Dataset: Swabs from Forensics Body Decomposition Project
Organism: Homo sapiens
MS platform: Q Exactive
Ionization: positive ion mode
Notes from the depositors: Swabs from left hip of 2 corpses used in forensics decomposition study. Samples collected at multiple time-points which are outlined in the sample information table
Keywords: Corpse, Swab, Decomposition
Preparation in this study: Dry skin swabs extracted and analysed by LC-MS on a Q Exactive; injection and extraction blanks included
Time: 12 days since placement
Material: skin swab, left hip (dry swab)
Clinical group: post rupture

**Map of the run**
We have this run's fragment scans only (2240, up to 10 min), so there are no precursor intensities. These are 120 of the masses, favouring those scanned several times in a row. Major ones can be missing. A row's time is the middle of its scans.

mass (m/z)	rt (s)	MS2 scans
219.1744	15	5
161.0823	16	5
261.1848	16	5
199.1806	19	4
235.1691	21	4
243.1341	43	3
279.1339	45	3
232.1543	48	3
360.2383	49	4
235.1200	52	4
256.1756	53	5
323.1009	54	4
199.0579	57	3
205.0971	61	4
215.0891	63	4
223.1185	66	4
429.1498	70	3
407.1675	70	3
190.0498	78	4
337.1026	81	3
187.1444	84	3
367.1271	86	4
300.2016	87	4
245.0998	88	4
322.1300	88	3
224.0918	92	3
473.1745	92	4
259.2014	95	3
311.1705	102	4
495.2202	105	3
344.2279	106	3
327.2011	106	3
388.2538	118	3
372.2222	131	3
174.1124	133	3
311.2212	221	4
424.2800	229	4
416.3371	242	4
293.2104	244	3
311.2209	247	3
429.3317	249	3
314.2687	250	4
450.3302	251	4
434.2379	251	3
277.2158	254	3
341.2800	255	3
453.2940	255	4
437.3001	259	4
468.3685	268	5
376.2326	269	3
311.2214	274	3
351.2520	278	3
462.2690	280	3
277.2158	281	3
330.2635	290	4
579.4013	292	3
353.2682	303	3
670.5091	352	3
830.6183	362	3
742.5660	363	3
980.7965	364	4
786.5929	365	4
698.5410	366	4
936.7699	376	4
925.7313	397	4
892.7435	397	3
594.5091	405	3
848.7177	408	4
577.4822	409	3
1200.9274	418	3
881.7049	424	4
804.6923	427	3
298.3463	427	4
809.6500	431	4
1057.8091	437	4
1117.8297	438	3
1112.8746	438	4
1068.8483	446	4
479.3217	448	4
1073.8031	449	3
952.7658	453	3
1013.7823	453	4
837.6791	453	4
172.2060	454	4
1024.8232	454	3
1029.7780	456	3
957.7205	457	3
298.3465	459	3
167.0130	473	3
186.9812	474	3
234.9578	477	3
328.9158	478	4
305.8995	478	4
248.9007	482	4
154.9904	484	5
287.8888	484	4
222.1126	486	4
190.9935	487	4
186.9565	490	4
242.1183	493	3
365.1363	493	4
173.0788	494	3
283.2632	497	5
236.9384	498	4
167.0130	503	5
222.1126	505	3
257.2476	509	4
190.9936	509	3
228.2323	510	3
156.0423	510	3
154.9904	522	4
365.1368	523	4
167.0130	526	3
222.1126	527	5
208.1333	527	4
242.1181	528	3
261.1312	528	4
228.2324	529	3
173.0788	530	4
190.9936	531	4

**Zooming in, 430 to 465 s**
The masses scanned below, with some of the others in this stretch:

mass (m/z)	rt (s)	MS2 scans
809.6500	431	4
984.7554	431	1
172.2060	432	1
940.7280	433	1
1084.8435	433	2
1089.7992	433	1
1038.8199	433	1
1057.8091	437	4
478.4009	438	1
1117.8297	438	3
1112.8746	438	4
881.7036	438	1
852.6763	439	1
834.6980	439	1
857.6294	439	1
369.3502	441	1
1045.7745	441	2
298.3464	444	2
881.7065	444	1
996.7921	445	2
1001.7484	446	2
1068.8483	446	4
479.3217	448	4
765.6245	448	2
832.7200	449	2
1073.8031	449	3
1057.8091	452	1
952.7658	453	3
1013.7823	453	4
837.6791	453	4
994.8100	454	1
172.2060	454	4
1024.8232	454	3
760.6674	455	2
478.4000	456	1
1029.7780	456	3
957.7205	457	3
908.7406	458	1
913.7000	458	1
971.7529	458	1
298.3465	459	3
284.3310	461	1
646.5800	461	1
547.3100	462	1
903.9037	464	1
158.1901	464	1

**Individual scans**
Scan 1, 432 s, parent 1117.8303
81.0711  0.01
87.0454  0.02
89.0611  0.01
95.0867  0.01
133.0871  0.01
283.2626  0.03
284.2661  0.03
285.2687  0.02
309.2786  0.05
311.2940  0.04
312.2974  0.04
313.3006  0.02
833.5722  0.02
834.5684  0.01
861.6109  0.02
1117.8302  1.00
Small ions: 95.0867 C7H11+. No confident formula. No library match.

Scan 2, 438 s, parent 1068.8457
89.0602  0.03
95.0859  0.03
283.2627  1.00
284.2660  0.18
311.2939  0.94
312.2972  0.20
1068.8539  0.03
[M+NH4]+ of C58H114O15; probably CCCCCCCCCCCCCCCCCC(=O)OCCOCCOCCOCCOCCOCCOCCOCCOCCOCCOCCOCCOC(=O)CCCCCCCCCCCCCCC or a near isomer.

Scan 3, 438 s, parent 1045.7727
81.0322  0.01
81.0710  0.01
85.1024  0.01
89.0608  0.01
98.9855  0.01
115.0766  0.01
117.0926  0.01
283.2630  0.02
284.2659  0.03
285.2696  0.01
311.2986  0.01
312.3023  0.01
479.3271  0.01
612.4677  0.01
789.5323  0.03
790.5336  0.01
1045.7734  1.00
Small ions: 115.0766 C6H11O2+, 89.0608 C4H9O2+, 81.0710 C6H9+. Possible markers: 89.0608 (polyethylene glycol unit). No confident formula. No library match.

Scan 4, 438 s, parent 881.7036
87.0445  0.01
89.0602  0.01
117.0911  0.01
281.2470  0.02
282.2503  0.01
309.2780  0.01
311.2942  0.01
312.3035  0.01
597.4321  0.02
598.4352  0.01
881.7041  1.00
Likely formula C50H98O10 ([M+Na]+, ion C50H98NaO10+).
Possible structures for C50H98O10 [M+Na]+ (probability): CCCCCCCCCCCCCCCCCC(=O)OCCOCCOCCOCCOCCOCCOCCOC(=O)CCCCCCCCCCCCCCCCC, p=41% | CCCCCCCCCCCCCCCCCC(=O)OCC(COCCOCCOCCOCCOCCOC)OC(=O)CCCCCCCCCCCCCCCCC, p=11% | none of these, p=48%

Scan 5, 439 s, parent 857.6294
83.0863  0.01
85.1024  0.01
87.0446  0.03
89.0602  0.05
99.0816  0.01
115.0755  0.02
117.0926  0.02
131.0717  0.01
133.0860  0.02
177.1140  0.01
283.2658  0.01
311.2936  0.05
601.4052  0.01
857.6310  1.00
Likely formula C46H90O12 ([M+Na]+, ion C46H90NaO12+). Another ion of the same compound would help confirm this.

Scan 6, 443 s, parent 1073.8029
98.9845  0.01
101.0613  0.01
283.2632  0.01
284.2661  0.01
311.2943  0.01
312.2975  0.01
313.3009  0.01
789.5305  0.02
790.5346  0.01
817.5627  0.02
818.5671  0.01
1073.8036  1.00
Elutes with scan 2, and the two masses fit one molecule, C58H114O15, as [M+NH4]+ there and [M+Na]+ here. Tentatively CCCCCCCCCCCCCCCCCC(=O)OCCOCCOCCOCCOCCOCCOCCOCCOCCOCCOCCOCCOC(=O)CCCCCCCCCCCCCCC or a related isomer (C58H114O15, [M+Na]+). A better scan would help confirm this.

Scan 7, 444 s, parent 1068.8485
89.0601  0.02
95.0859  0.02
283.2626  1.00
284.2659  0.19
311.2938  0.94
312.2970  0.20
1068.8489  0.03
[M+NH4]+ of C58H114O15; probably CCCCCCCCCCCCCCCCCC(=O)OCCOCCOCCOCCOCCOCCOCCOCCOCCOCCOCCOCCOC(=O)CCCCCCCCCCCCCCC or a near isomer.

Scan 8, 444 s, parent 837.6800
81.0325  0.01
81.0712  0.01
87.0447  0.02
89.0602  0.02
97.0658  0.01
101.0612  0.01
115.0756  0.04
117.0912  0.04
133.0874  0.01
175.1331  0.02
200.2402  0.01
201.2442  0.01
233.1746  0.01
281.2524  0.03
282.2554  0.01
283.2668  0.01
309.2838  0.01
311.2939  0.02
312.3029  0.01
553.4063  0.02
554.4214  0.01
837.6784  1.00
Small ions: 97.0658 C6H9O+, 89.0602 C4H9O2+, 87.0447 C4H7O2+. Possible markers: 89.0602 (polyethylene glycol unit). No confident formula. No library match.

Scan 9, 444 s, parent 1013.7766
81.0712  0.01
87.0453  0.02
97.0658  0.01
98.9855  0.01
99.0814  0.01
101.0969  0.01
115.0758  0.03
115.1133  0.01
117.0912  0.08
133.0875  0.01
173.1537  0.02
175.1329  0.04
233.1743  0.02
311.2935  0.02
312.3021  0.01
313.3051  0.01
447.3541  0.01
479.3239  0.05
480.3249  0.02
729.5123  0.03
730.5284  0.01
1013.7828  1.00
Small ions: 115.0758 C6H11O2+, 101.0969 C6H13O+, 99.0814 C6H11O+, 97.0658 C6H9O+. No confident formula. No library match.

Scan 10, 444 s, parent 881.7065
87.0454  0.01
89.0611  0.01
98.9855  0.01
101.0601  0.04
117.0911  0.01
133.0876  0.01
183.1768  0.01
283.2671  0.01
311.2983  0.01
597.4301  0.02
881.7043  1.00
Best ion formula, uncertain: C50H98NaO10+. A better scan would help confirm this.

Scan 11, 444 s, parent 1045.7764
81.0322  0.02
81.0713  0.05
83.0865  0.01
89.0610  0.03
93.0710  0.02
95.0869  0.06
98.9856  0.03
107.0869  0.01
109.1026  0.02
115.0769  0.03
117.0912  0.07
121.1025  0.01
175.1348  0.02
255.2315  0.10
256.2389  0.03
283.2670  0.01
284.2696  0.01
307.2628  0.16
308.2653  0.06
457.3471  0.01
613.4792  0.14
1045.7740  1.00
Small ions: 93.0710 C7H9+, 83.0865 C6H11+. No confident formula. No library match.

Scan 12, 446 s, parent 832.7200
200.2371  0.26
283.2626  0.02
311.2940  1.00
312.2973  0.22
Best ion formula, uncertain: C48H98NO9+.

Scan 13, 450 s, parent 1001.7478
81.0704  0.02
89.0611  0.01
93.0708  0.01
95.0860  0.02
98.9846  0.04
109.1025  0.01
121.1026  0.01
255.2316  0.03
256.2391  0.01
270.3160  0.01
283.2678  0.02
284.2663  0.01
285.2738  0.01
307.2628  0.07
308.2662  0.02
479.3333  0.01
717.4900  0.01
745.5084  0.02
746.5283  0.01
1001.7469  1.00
Small ions: 95.0860 C7H11+, 93.0708 C7H9+, 81.0704 C6H9+. No confident formula. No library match.

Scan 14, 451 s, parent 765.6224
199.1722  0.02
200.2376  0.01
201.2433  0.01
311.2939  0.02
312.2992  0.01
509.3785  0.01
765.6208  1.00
Best ion formula, uncertain: C44H86NaO8+. Another ion of the same compound would help confirm this.

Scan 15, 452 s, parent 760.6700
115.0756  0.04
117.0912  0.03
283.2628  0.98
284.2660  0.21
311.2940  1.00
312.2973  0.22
[M+NH4]+ of C44H86O8; probably CCCCCCCCCCCCCCCCCC(=O)OCCOCCOCCOCCOCCOC(=O)CCCCCCCCCCCCCCC or a near isomer.

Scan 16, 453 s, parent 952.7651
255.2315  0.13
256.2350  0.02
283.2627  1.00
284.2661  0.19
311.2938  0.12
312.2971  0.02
Likely formula C52H102O13 ([M+NH4]+, ion C52H106NO13+).
Possible structures for C52H102O13 [M+NH4]+ (probability): CCCCCCCCCCCCCCCC(=O)OCCOCCOCCOCCOCCOCCOCCOCCOCCOCCOC(=O)CCCCCCCCCCCCCCC, p=45% | CCCCCCCCCCCCCCCCCC(=O)OCCOCCOCCOCCOCCOCCOCCOCCOCCOCCOC(=O)CCCCCCCCCCCCC (in silico), p=6% | none of these, p=49%

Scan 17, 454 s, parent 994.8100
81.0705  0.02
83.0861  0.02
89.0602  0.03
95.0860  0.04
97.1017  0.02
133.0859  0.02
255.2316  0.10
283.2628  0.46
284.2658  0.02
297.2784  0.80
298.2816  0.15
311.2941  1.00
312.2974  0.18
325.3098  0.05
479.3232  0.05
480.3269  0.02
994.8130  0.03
Best ion formula, uncertain: C55H112NO13+.
Possible structures for C55H108O13 [M+NH4]+ (probability): CCCCCCCCCCCCCCCCCC(=O)OCCOCCOCCOCCOCCOCCOCCOCCOCCOCCOC(=O)CCCCCCCCCCCCCCCC (in silico), p=22% | none of these, p=78%

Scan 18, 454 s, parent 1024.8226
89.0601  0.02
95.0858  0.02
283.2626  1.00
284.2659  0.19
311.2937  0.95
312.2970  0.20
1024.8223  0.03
Best ion formula, uncertain: C56H114NO14+.
Possible structures for C56H110O14 [M+NH4]+ (probability): CCCCCCCCCCCCCCCCCC(=O)OCCOCCOCCOCCOCCOCCOCCOCCOCCOCCOCCOC(=O)CCCCCCCCCCCCCCC, p=53% | none of these, p=47%

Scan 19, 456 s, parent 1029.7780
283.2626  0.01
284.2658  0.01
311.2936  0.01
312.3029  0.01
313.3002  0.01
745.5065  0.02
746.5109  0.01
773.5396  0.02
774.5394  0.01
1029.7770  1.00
Tentatively CCCCCCCCCCCCCCCCCC(=O)OCCOCCOCCOCCOCCOCCOCCOCCOCCOCCOCCOC(=O)CCCCCCCCCCCCCCC or a related isomer (C56H110O14, [M+Na]+).

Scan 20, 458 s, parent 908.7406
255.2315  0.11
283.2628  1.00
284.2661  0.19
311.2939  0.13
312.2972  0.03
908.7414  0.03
Likely formula C50H98O12 ([M+NH4]+, ion C50H102NO12+).
Possible structures for C50H98O12 [M+NH4]+ (probability): CCCCCCCCCCCCCCCC(=O)OCCOCCOCCOCCOCCOCCOCCOCCOCCOC(=O)CCCCCCCCCCCCCCC, p=38% | none of these, p=62%

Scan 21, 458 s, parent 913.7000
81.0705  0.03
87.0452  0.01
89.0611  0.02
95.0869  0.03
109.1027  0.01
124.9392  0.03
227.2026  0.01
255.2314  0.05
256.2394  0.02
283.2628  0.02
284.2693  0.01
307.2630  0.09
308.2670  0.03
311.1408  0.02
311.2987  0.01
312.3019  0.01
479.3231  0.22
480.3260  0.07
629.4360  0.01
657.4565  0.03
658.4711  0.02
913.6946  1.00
Elutes with scan 20, and the two masses fit one molecule, C50H98O12, as [M+NH4]+ there and [M+Na]+ here. That would make the ion C50H98NaO12+.

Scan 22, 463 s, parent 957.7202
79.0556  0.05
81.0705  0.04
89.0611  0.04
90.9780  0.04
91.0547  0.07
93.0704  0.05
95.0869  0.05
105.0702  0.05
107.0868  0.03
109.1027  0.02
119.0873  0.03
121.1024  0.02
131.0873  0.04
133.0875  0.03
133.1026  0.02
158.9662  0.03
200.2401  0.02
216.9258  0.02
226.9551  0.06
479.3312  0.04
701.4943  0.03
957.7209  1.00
Appears at about the same time as scan 16, and together they fit one molecule, C52H102O13, as [M+NH4]+ there and [M+Na]+ here. The ion is then C52H102NaO13+.

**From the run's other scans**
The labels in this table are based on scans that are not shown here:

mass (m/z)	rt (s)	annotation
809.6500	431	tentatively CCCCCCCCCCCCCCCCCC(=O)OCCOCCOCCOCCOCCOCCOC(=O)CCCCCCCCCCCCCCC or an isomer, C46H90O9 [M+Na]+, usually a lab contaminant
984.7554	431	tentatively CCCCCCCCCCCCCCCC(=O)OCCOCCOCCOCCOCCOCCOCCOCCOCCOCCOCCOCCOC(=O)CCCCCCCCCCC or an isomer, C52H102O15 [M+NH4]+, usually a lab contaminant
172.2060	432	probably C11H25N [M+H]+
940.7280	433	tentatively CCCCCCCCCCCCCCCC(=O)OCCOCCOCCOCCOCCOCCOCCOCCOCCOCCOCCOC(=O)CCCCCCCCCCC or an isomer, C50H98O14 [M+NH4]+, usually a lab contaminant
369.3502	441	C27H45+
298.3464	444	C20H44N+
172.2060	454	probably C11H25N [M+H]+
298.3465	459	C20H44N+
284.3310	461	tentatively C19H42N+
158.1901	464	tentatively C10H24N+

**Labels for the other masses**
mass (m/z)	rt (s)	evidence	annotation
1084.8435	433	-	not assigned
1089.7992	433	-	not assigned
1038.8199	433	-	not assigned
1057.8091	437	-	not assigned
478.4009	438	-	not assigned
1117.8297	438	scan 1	not assigned
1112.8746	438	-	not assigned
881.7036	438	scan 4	probably C50H98O10 [M+Na]+
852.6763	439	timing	probably [M+NH4]+ of the molecule that gives 857.6294 (C46H90O12)
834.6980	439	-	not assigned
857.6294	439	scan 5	probably C46H90O12 [M+Na]+
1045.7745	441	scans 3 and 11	not assigned
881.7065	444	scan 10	tentatively C50H98NaO10+
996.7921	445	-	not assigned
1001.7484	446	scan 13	not assigned
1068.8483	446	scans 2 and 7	likely CCCCCCCCCCCCCCCCCC(=O)OCCOCCOCCOCCOCCOCCOCCOCCOCCOCCOCCOCCOC(=O)CCCCCCCCCCCCCCC or an isomer, C58H114O15 [M+NH4]+, usually a lab contaminant
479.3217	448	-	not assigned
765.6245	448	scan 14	tentatively C44H86NaO8+
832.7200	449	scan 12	tentatively C48H98NO9+
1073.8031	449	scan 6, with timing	probably [M+Na]+ of the molecule that gives 1068.8483 (C58H114O15), usually a lab contaminant
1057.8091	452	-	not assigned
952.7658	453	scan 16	probably C52H102O13 [M+NH4]+
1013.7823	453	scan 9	not assigned
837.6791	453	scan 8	not assigned
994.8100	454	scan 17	tentatively C55H112NO13+
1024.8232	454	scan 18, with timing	probably [M+NH4]+ of the molecule that gives 1029.7780 (C56H110O14), usually a lab contaminant
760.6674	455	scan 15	likely CCCCCCCCCCCCCCCCCC(=O)OCCOCCOCCOCCOCCOC(=O)CCCCCCCCCCCCCCC or an isomer, C44H86O8 [M+NH4]+, usually a lab contaminant
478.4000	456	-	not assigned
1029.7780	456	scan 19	tentatively CCCCCCCCCCCCCCCCCC(=O)OCCOCCOCCOCCOCCOCCOCCOCCOCCOCCOCCOC(=O)CCCCCCCCCCCCCCC or an isomer, C56H110O14 [M+Na]+, usually a lab contaminant
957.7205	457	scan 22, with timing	probably [M+Na]+ of the molecule that gives 952.7658 (C52H102O13)
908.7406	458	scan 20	probably C50H98O12 [M+NH4]+
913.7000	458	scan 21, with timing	probably [M+Na]+ of the molecule that gives 908.7406 (C50H98O12)
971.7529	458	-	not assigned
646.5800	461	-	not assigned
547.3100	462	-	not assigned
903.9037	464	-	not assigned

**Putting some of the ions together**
- At 439 s, 2 masses probably come from one molecule, C46H90O12: 857.6294 [M+Na]+ and 852.6763 [M+NH4]+.
- At 446 s, 2 masses probably come from one molecule, likely CCCCCCCCCCCCCCCCCC(=O)OCCOCCOCCOCCOCCOCCOCCOCCOCCOCCOCCOCCOC(=O)CCCCCCCCCCCCCCC or an isomer (C58H114O15), usually a lab contaminant: 1068.8483 [M+NH4]+ and 1073.8031 [M+Na]+.
- At 453 s, 2 masses probably come from one molecule, C52H102O13: 952.7658 [M+NH4]+ and 957.7205 [M+Na]+.
- At 456 s, 2 masses probably come from one molecule, tentatively CCCCCCCCCCCCCCCCCC(=O)OCCOCCOCCOCCOCCOCCOCCOCCOCCOCCOCCOC(=O)CCCCCCCCCCCCCCC or an isomer (C56H110O14), usually a lab contaminant: 1029.7780 [M+Na]+ and 1024.8232 [M+NH4]+.
- At 458 s, 2 masses probably come from one molecule, C50H98O12: 908.7406 [M+NH4]+ and 913.7000 [M+Na]+.